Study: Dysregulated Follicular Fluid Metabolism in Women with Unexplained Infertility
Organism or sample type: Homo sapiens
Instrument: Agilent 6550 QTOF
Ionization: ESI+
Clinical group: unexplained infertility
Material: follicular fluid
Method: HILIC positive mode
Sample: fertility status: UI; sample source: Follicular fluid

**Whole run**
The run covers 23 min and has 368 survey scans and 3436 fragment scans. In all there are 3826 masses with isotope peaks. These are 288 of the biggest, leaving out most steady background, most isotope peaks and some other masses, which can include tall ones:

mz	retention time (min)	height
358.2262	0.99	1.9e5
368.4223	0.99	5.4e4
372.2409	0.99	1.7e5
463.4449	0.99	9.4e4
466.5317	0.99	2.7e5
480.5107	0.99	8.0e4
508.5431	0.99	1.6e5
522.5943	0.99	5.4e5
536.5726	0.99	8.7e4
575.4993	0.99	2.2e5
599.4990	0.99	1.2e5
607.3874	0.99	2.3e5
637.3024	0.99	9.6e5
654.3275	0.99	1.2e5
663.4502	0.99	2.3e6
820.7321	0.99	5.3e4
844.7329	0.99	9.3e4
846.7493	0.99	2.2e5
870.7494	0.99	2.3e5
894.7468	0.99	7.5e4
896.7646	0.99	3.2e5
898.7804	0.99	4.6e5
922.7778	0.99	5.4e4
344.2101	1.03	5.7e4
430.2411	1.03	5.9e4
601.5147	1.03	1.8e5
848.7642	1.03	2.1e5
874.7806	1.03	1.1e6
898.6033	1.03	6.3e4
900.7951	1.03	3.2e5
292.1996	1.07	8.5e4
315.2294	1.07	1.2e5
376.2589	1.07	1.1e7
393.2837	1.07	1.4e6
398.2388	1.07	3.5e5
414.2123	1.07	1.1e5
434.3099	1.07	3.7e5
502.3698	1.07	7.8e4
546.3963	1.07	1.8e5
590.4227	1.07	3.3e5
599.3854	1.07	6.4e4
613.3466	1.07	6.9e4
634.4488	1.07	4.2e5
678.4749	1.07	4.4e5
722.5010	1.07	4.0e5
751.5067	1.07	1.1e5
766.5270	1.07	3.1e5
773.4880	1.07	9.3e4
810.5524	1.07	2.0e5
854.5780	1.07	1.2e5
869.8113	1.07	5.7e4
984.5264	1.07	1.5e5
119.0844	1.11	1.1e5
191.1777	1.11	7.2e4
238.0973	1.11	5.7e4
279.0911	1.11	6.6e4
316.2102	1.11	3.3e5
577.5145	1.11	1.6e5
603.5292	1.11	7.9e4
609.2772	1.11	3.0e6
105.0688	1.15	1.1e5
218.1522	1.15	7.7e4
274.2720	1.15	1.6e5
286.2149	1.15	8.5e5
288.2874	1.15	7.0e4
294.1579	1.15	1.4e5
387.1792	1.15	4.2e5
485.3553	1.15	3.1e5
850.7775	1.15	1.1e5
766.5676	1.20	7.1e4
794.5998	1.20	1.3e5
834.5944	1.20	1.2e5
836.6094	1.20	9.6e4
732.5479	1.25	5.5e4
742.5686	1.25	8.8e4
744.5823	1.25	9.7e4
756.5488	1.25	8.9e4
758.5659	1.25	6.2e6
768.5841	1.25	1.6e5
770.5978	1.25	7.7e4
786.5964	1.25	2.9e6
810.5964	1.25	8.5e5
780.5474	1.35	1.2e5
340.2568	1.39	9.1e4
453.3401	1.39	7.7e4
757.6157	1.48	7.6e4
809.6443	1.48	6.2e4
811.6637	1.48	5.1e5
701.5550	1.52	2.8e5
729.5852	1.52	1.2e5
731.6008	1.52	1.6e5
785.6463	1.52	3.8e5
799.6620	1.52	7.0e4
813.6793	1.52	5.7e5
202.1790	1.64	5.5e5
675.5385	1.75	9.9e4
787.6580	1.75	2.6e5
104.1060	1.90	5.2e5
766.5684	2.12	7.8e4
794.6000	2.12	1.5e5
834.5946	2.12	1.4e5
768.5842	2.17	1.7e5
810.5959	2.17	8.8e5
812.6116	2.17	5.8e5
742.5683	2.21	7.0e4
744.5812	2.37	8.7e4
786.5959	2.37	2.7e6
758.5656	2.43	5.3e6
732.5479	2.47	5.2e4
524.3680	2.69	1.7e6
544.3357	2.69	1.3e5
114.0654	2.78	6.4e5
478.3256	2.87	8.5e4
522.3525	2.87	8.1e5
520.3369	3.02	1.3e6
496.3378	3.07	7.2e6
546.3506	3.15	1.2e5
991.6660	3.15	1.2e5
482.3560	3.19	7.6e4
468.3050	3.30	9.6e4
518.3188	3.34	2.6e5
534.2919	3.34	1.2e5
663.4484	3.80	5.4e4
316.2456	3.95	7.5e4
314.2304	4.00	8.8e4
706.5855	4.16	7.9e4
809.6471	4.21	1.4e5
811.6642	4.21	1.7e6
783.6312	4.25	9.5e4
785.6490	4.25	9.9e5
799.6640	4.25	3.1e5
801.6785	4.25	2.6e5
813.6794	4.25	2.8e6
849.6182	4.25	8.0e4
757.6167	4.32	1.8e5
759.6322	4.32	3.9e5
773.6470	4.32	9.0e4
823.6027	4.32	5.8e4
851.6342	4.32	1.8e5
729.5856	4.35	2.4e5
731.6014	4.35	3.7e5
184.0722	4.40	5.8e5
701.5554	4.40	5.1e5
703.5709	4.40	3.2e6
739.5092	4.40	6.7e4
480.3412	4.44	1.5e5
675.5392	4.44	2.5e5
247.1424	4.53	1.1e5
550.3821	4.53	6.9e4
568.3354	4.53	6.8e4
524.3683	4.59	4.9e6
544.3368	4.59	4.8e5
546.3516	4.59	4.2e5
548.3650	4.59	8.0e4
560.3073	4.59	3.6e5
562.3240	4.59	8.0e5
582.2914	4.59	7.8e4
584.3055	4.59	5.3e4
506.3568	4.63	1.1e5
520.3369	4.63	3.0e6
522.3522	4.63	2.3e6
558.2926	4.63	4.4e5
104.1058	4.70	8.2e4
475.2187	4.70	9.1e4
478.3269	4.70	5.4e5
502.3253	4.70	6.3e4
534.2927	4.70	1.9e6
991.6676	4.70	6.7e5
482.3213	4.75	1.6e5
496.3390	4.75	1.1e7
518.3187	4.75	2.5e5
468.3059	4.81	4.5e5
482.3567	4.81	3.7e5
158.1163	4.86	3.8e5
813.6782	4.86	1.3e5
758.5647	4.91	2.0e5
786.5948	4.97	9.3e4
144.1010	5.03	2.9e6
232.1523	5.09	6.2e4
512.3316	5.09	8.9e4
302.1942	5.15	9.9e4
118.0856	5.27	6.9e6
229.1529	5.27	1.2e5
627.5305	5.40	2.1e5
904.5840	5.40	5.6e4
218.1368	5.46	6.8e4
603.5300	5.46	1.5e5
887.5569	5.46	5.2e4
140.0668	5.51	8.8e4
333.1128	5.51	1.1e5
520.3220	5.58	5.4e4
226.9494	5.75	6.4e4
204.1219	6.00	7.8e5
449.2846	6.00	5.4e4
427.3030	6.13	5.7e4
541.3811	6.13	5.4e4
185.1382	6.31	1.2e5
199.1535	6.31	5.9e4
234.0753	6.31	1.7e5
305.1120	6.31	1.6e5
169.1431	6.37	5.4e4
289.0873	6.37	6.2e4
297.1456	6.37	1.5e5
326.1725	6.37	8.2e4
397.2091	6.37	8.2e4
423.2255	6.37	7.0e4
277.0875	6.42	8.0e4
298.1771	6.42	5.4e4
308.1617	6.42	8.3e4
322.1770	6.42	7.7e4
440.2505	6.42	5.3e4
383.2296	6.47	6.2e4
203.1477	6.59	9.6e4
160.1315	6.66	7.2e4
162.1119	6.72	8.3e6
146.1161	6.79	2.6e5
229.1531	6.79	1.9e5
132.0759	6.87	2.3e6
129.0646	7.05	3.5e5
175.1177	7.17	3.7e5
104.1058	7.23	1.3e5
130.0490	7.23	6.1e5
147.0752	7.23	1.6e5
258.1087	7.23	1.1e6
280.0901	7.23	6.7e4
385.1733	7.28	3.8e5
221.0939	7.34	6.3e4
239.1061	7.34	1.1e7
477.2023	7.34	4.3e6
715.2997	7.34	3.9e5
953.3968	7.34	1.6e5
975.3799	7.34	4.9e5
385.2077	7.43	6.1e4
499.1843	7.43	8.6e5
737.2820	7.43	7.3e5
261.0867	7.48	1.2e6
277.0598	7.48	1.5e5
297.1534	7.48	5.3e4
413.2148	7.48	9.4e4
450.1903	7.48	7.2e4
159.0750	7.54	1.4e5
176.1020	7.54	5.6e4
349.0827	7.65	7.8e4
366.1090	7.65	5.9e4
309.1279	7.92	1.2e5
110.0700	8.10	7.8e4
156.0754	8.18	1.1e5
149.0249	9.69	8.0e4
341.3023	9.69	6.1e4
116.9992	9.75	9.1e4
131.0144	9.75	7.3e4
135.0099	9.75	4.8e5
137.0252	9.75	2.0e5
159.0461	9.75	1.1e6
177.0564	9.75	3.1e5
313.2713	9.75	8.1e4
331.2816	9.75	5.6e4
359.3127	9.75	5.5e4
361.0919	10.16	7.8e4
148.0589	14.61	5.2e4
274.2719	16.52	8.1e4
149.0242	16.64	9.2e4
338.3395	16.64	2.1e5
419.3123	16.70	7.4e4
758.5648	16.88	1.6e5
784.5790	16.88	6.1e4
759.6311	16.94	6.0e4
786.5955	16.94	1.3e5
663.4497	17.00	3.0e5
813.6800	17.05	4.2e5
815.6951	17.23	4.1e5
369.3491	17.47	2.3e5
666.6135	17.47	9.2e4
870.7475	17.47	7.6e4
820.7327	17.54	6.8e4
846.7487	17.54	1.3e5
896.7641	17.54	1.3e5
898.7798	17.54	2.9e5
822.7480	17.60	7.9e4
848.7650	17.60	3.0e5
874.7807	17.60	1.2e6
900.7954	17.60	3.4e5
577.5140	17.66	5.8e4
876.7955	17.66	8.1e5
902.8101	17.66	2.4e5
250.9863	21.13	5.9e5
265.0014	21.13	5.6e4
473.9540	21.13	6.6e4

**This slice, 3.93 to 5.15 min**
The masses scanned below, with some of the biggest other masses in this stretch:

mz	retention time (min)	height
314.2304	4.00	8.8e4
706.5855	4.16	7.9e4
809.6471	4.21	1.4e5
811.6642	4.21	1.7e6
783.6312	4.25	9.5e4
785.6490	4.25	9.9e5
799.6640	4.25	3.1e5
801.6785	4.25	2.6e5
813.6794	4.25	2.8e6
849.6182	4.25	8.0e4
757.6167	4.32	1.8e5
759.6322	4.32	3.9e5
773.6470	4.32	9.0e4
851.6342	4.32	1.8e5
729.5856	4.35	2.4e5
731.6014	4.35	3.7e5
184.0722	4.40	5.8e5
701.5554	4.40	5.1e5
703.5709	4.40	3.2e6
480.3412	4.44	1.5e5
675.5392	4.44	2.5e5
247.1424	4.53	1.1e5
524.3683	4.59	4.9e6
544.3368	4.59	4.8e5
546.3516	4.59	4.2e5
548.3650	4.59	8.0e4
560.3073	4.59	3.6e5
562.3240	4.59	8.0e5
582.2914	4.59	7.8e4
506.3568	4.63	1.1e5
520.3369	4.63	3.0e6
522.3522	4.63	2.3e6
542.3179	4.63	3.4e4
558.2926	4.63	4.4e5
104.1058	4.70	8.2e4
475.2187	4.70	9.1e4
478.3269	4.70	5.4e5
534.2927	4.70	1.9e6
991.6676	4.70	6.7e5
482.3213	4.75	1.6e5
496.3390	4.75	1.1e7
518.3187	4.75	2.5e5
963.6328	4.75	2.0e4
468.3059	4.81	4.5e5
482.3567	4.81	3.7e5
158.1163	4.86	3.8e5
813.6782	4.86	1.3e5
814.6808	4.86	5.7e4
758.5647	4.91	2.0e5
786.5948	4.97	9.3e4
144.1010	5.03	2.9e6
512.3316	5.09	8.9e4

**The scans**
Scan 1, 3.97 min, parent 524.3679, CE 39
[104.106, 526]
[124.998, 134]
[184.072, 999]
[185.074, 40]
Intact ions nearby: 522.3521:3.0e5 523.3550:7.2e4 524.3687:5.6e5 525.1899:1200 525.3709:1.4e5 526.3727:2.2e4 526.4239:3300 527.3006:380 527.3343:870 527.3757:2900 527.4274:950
LPC 18:0, C26H54NO7P, [M+H]+; lysophosphatidylcholine by its class-specific fragments.
Peaks:
- 184.072 C5H15NO4P+
- 124.998 C2H6O4P+
- 104.106 C5H14NO+

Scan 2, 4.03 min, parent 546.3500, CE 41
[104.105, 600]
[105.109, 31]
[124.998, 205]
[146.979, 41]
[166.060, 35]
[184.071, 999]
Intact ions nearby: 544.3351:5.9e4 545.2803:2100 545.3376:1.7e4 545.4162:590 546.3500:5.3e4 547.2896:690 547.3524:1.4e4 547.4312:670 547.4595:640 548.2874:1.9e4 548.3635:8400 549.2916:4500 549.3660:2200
Appears at about the same time as scan 1, and together they fit one molecule, C26H54NO7P, as [M+H]+ there and [M+Na]+ here. That would make the ion C26H54NNaO7P+.
Peaks:
- 104.105 C5H14NO+

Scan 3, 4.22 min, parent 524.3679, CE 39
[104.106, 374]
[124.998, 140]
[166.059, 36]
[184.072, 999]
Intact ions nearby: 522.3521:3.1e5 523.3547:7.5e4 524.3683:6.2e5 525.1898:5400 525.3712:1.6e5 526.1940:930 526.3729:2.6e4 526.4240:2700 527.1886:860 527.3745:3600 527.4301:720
[M+H]+ of LPC 18:0, C26H54NO7P (rule-based lipid annotation).
Peaks:
- 184.072 C5H15NO4P+
- 124.998 C2H6O4P+
- 104.106 C5H14NO+

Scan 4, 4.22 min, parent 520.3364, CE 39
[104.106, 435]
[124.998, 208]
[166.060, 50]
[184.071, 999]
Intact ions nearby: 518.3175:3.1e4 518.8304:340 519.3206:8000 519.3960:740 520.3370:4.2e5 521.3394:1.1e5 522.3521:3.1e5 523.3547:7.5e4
Lipid: LPC 18:2 (C26H50NO7P, [M+H]+). The chain is known only by its carbons and double bonds.
Peaks:
- 184.071 C5H15NO4P+
- 124.998 C2H6O4P+
- 104.106 C5H14NO+

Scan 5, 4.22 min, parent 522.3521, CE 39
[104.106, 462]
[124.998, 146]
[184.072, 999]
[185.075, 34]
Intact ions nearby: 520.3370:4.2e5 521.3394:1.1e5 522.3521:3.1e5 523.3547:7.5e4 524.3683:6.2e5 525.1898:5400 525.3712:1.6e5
Level 3: LPC 18:1 | C26H52NO7P | [M+H]+. Double-bond position and branching are not determined.
Peaks:
- 184.072 C5H15NO4P+
- 124.998 C2H6O4P+
- 104.106 C5H14NO+

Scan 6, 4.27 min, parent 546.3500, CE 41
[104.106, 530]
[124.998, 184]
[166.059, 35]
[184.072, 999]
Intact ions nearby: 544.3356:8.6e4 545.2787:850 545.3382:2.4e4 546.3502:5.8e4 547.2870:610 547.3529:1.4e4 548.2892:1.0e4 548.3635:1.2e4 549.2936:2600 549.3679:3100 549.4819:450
This mass peaks at the same time as that of scan 1, and together they fit one molecule, C26H54NO7P, as [M+H]+ there and [M+Na]+ here. So this ion is probably C26H54NNaO7P+.
Peaks:
- 104.106 C5H14NO+

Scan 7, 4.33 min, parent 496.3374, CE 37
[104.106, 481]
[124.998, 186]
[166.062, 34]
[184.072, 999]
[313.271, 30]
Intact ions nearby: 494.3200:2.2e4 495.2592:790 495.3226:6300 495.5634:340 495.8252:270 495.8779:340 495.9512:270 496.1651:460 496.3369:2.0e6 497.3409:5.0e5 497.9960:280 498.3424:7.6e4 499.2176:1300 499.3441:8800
Fragments are those of a lysophosphatidylcholine. Mass fits LPC 16:0, C24H50NO7P, as [M+H]+. Branching and the place of the chain on the backbone are not determined.
Peaks:
- 184.072 C5H15NO4P+
- 124.998 C2H6O4P+
- 104.106 C5H14NO+

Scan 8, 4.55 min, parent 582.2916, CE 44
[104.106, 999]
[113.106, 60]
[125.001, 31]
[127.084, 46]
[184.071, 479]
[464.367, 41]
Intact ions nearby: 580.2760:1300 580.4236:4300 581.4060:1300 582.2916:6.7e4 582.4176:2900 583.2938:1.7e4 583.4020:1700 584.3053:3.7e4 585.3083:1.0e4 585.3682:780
Ion formula C28H50KNO7P+; adduct and structure open. This ion alone may not settle the call. (p = 0.97).
Peaks:
- 104.106 C5H14NO+

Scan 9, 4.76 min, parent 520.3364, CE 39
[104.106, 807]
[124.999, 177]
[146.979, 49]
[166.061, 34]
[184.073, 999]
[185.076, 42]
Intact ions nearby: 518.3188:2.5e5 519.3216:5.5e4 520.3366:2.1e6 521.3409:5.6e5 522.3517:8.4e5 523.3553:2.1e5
Best ion formula, uncertain: C26H51NO7P+. This ion alone may not settle the call.

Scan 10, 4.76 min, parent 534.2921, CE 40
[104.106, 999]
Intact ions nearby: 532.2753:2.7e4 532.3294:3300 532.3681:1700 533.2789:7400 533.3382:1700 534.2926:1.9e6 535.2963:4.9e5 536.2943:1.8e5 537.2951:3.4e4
Probably LPC 16:0, C24H50NO7P, as [M+K]+. A better scan would help confirm this. (p = 0.74).
Peaks:
- 104.106 C5H14NO+

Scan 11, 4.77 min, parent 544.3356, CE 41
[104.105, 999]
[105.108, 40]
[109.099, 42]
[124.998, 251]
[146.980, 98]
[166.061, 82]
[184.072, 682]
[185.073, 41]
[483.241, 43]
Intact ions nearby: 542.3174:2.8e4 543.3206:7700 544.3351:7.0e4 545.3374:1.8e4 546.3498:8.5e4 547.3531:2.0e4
Probably LPC 18:1, C26H52NO7P, as [M+Na]+. This ion alone may not settle the call. (p = 0.82).
Peaks:
- 146.980 C2H5NaO4P+
- 109.099 C8H13+
- 104.105 C5H14NO+

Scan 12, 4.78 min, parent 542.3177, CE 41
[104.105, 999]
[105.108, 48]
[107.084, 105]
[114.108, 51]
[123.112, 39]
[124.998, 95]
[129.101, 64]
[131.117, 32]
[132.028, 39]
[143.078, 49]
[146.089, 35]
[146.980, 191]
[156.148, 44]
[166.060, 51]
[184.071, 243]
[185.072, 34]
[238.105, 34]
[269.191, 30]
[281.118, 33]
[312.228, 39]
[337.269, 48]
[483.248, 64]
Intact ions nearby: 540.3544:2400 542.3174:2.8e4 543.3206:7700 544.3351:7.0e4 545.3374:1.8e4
This mass peaks at the same time as that of scan 4, and the two masses fit one molecule, C26H50NO7P, as [M+H]+ there and [M+Na]+ here. Probably LPC 18:2, C26H50NO7P, as [M+Na]+. (p = 0.76).
Peaks:
- 337.269 C19H38NaO3+
- 146.980 C2H5NaO4P+
- 107.084 C8H11+
- 104.105 C5H14NO+

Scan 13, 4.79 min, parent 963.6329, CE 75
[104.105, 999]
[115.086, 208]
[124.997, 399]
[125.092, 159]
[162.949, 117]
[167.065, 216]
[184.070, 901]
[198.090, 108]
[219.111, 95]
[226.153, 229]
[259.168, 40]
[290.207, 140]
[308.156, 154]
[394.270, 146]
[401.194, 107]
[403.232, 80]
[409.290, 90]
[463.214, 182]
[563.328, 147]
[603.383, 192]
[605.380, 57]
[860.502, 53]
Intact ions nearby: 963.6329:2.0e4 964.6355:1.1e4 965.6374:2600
Best ion formula, uncertain: C46H97N2O14P2+. The call may need more than this one scan.

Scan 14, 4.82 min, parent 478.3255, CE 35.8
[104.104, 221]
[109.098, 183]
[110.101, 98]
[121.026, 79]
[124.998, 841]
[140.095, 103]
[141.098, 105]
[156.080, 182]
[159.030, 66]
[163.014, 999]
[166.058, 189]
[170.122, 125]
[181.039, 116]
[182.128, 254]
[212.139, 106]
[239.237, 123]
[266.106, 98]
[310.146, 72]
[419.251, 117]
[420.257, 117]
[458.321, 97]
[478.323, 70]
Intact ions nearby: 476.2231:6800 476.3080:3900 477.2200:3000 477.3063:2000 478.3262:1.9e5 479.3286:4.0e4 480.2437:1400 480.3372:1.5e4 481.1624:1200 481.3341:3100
Best ion formula, uncertain: C24H49NO6P+. (p = 0.64). Likely class: Glycerophospholipids.
Peaks:
- 478.323 C24H49NO6P+ (precursor)
- 419.251 C21H40O6P+ (loss of C3H9N)
- 212.139 C8H23NO3P+
- 163.014 C5H8O4P+
- 124.998 C2H6O4P+

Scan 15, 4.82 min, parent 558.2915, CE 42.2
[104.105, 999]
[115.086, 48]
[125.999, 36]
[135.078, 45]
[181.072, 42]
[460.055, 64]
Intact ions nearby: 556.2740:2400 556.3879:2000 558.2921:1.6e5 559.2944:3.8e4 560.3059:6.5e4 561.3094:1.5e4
This mass peaks at the same time as that of scan 4, and together they fit one molecule, C26H50NO7P, as [M+H]+ there and [M+K]+ here. Probably LPC 18:2, C26H50NO7P, as [M+K]+. This ion alone may not settle the call. (p = 0.72).
Peaks:
- 135.078 C9H11O+
- 104.105 C5H14NO+

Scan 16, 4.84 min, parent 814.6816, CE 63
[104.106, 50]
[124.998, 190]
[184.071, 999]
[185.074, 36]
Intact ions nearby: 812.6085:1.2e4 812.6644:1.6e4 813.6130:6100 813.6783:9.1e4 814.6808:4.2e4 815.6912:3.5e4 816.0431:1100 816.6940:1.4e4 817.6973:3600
Probably SM 42:2;O2, C47H93N2O6P, as [M+H]+. The selected precursor is its M+1 isotope peak. (p = 0.76)

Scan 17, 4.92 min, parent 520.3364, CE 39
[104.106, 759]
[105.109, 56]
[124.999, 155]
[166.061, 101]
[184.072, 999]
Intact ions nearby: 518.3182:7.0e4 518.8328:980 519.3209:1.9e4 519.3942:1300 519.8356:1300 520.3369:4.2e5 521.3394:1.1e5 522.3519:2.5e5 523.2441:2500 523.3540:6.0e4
Likely formula C26H50NO7P ([M+H]+, ion C26H51NO7P+). (p = 0.96). Likely class: Glycerophospholipids.
Peaks:
- 184.072 C5H15NO4P+
- 166.061 C5H13NO3P+
- 124.999 C2H6O4P+
- 104.106 C5H14NO+

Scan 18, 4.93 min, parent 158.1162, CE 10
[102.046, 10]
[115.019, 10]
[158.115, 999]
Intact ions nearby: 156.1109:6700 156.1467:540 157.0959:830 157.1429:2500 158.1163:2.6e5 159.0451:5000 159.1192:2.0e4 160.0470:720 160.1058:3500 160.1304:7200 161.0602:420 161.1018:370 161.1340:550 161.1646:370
Best ion formula, uncertain: C8H16NO2+. A better scan would help confirm this.

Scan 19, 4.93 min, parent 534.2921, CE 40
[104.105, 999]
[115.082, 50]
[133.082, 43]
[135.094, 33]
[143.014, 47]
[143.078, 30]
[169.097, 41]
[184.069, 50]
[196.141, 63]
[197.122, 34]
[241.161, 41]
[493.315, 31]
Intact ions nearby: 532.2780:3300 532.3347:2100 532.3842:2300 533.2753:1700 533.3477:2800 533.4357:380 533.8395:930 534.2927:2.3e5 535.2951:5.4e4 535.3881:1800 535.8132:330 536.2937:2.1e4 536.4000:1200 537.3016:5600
A weak lead: LPC 16:0, C24H50NO7P, [M+K]+. (p = 0.56).
Peaks:
- 104.105 C5H14NO+

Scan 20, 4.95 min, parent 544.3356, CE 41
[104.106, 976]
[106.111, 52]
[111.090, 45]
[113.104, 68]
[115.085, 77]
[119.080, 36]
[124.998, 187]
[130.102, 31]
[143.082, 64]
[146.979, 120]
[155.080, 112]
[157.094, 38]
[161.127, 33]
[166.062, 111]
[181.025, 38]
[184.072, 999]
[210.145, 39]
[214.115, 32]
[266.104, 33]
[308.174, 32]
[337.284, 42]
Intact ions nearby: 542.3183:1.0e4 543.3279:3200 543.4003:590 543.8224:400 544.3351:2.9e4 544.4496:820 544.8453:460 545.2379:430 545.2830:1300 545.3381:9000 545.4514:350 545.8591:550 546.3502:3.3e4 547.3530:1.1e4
Best ion formula, uncertain: C26H52NNaO7P+. (p = 0.88). Likely class: Glycerophospholipids. This ion alone may not settle the call.
Peaks:
- 166.062 C5H13NO3P+
- 104.106 C5H14NO+

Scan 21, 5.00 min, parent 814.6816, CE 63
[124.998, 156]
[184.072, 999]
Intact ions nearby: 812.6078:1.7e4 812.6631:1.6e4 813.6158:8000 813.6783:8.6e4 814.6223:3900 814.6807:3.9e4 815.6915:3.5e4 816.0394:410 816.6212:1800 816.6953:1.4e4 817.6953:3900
Probably SM 42:2;O2, C47H93N2O6P, as [M+H]+. The selected precursor is its M+1 isotope peak. (p = 0.76)

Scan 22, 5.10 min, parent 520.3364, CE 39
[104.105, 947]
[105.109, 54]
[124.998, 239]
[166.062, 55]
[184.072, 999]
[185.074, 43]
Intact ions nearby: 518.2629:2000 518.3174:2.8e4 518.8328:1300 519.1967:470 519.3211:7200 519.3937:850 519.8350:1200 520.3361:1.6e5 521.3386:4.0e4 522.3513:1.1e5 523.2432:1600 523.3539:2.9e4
Best ion formula, uncertain: C26H51NO7P+. (p = 0.89). Likely class: Glycerophospholipids. A better scan would help confirm this.
Peaks:
- 184.072 C5H15NO4P+
- 166.062 C5H13NO3P+
- 124.998 C2H6O4P+
- 104.105 C5H14NO+

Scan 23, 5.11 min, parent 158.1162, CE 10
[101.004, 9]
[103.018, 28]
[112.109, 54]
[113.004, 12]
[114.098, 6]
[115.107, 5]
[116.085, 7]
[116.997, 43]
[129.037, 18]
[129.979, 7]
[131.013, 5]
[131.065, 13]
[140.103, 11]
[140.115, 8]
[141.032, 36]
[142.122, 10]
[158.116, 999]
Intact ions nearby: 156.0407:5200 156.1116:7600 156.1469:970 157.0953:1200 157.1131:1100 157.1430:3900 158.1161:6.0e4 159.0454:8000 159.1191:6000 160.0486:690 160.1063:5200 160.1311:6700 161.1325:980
Ion formula C8H16NO2+; adduct and structure open. A better scan would help confirm this.

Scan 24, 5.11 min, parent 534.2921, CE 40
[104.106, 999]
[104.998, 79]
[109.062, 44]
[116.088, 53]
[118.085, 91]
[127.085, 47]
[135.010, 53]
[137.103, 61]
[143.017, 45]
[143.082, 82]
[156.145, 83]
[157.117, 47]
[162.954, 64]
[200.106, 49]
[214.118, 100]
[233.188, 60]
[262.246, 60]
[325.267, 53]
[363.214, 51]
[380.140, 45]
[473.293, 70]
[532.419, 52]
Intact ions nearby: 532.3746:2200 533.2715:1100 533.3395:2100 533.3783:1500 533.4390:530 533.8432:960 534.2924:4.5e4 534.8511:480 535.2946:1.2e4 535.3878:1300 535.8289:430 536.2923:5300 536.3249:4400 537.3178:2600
Probably LPC 16:0, C24H50NO7P, as [M+K]+. This ion alone may not settle the call. (p = 0.74).
Peaks:
- 233.188 C16H25O+
- 162.954 C2H5KO4P+
- 118.085 C5H12NO2+
- 104.106 C5H14NO+

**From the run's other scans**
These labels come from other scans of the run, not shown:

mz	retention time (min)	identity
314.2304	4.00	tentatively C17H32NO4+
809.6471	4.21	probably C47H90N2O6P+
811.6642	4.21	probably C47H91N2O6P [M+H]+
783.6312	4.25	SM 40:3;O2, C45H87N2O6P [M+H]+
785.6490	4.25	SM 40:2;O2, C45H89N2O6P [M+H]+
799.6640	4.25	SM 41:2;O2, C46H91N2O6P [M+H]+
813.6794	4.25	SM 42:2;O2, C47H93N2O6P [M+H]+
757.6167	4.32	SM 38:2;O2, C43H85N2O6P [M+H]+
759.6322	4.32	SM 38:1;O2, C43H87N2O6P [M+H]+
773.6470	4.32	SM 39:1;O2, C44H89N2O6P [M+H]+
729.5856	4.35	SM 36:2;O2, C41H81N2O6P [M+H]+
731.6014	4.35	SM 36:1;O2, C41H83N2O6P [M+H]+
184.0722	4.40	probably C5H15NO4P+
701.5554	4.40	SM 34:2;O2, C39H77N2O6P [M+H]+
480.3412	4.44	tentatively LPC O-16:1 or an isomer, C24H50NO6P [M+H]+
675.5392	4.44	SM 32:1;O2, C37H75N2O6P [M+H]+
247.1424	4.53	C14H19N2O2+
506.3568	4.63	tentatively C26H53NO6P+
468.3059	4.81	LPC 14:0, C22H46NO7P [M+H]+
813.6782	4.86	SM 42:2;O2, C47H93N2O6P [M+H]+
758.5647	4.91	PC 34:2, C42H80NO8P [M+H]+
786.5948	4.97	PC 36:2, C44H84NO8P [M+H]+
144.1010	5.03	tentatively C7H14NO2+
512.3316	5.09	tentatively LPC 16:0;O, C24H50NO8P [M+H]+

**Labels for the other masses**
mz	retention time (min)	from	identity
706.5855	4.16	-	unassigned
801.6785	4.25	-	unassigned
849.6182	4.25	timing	probably [M+K]+ of the molecule that gives 811.6642 (C47H91N2O6P)
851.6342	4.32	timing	probably [M+K]+ of the molecule that gives 813.6794 (SM 42:2;O2)
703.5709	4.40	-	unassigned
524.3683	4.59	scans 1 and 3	LPC 18:0, C26H54NO7P [M+H]+
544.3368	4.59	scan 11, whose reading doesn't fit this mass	unassigned
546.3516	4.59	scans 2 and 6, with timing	probably [M+Na]+ of the molecule that gives 524.3683 (LPC 18:0)
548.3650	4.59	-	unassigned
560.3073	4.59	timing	probably [M+K]+ of the molecule that gives 522.3522 (LPC 18:1)
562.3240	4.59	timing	probably [M+K]+ of the molecule that gives 524.3683 (LPC 18:0)
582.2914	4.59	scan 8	probably C28H50KNO7P+
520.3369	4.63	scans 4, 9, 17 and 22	LPC 18:2, C26H50NO7P [M+H]+
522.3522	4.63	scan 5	LPC 18:1, C26H52NO7P [M+H]+
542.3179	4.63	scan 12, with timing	probably [M+Na]+ of the molecule that gives 520.3369 (LPC 18:2)
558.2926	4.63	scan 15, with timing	probably [M+K]+ of the molecule that gives 520.3369 (LPC 18:2)
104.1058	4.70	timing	probably an in-source fragment of the molecule that gives 520.3369 (LPC 18:2)
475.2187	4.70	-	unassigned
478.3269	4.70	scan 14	tentatively C24H49NO6P+
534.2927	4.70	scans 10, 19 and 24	likely LPC 16:0, C24H50NO7P [M+K]+
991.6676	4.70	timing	probably [2M+H]+ of the molecule that gives 534.2927 (likely LPC 16:0)
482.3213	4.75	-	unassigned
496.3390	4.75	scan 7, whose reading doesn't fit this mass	unassigned
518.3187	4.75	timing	probably [M+Na]+ of the molecule that gives 534.2927 (likely LPC 16:0)
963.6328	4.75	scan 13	tentatively C46H97N2O14P2+
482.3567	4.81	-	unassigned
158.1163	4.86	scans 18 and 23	tentatively C8H16NO2+
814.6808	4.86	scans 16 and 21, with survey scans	probably an isotope peak of 813.6782

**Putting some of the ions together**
- At 4.21 min, 2 masses probably come from one molecule, C47H91N2O6P: 811.6642 [M+H]+ and 849.6182 [M+K]+.
- At 4.25 min, 2 masses probably come from one molecule, SM 42:2;O2 (C47H93N2O6P): 813.6794 [M+H]+ and 851.6342 [M+K]+.
- At 4.59 min, 3 masses probably come from one molecule, LPC 18:0 (C26H54NO7P): 524.3683 [M+H]+, 546.3516 [M+Na]+ and 562.3240 [M+K]+.
- At 4.63 min, 4 masses probably come from one molecule, LPC 18:2 (C26H50NO7P): 520.3369 [M+H]+, 542.3179 [M+Na]+, 558.2926 [M+K]+ and 104.1058 fragment.
- At 4.63 min, 2 masses probably come from one molecule, LPC 18:1 (C26H52NO7P): 522.3522 [M+H]+ and 560.3073 [M+K]+.
- At 4.70 min, 3 masses probably come from one molecule, likely LPC 16:0 (C24H50NO7P): 534.2927 [M+K]+, 518.3187 [M+Na]+ and 991.6676 [2M+H]+.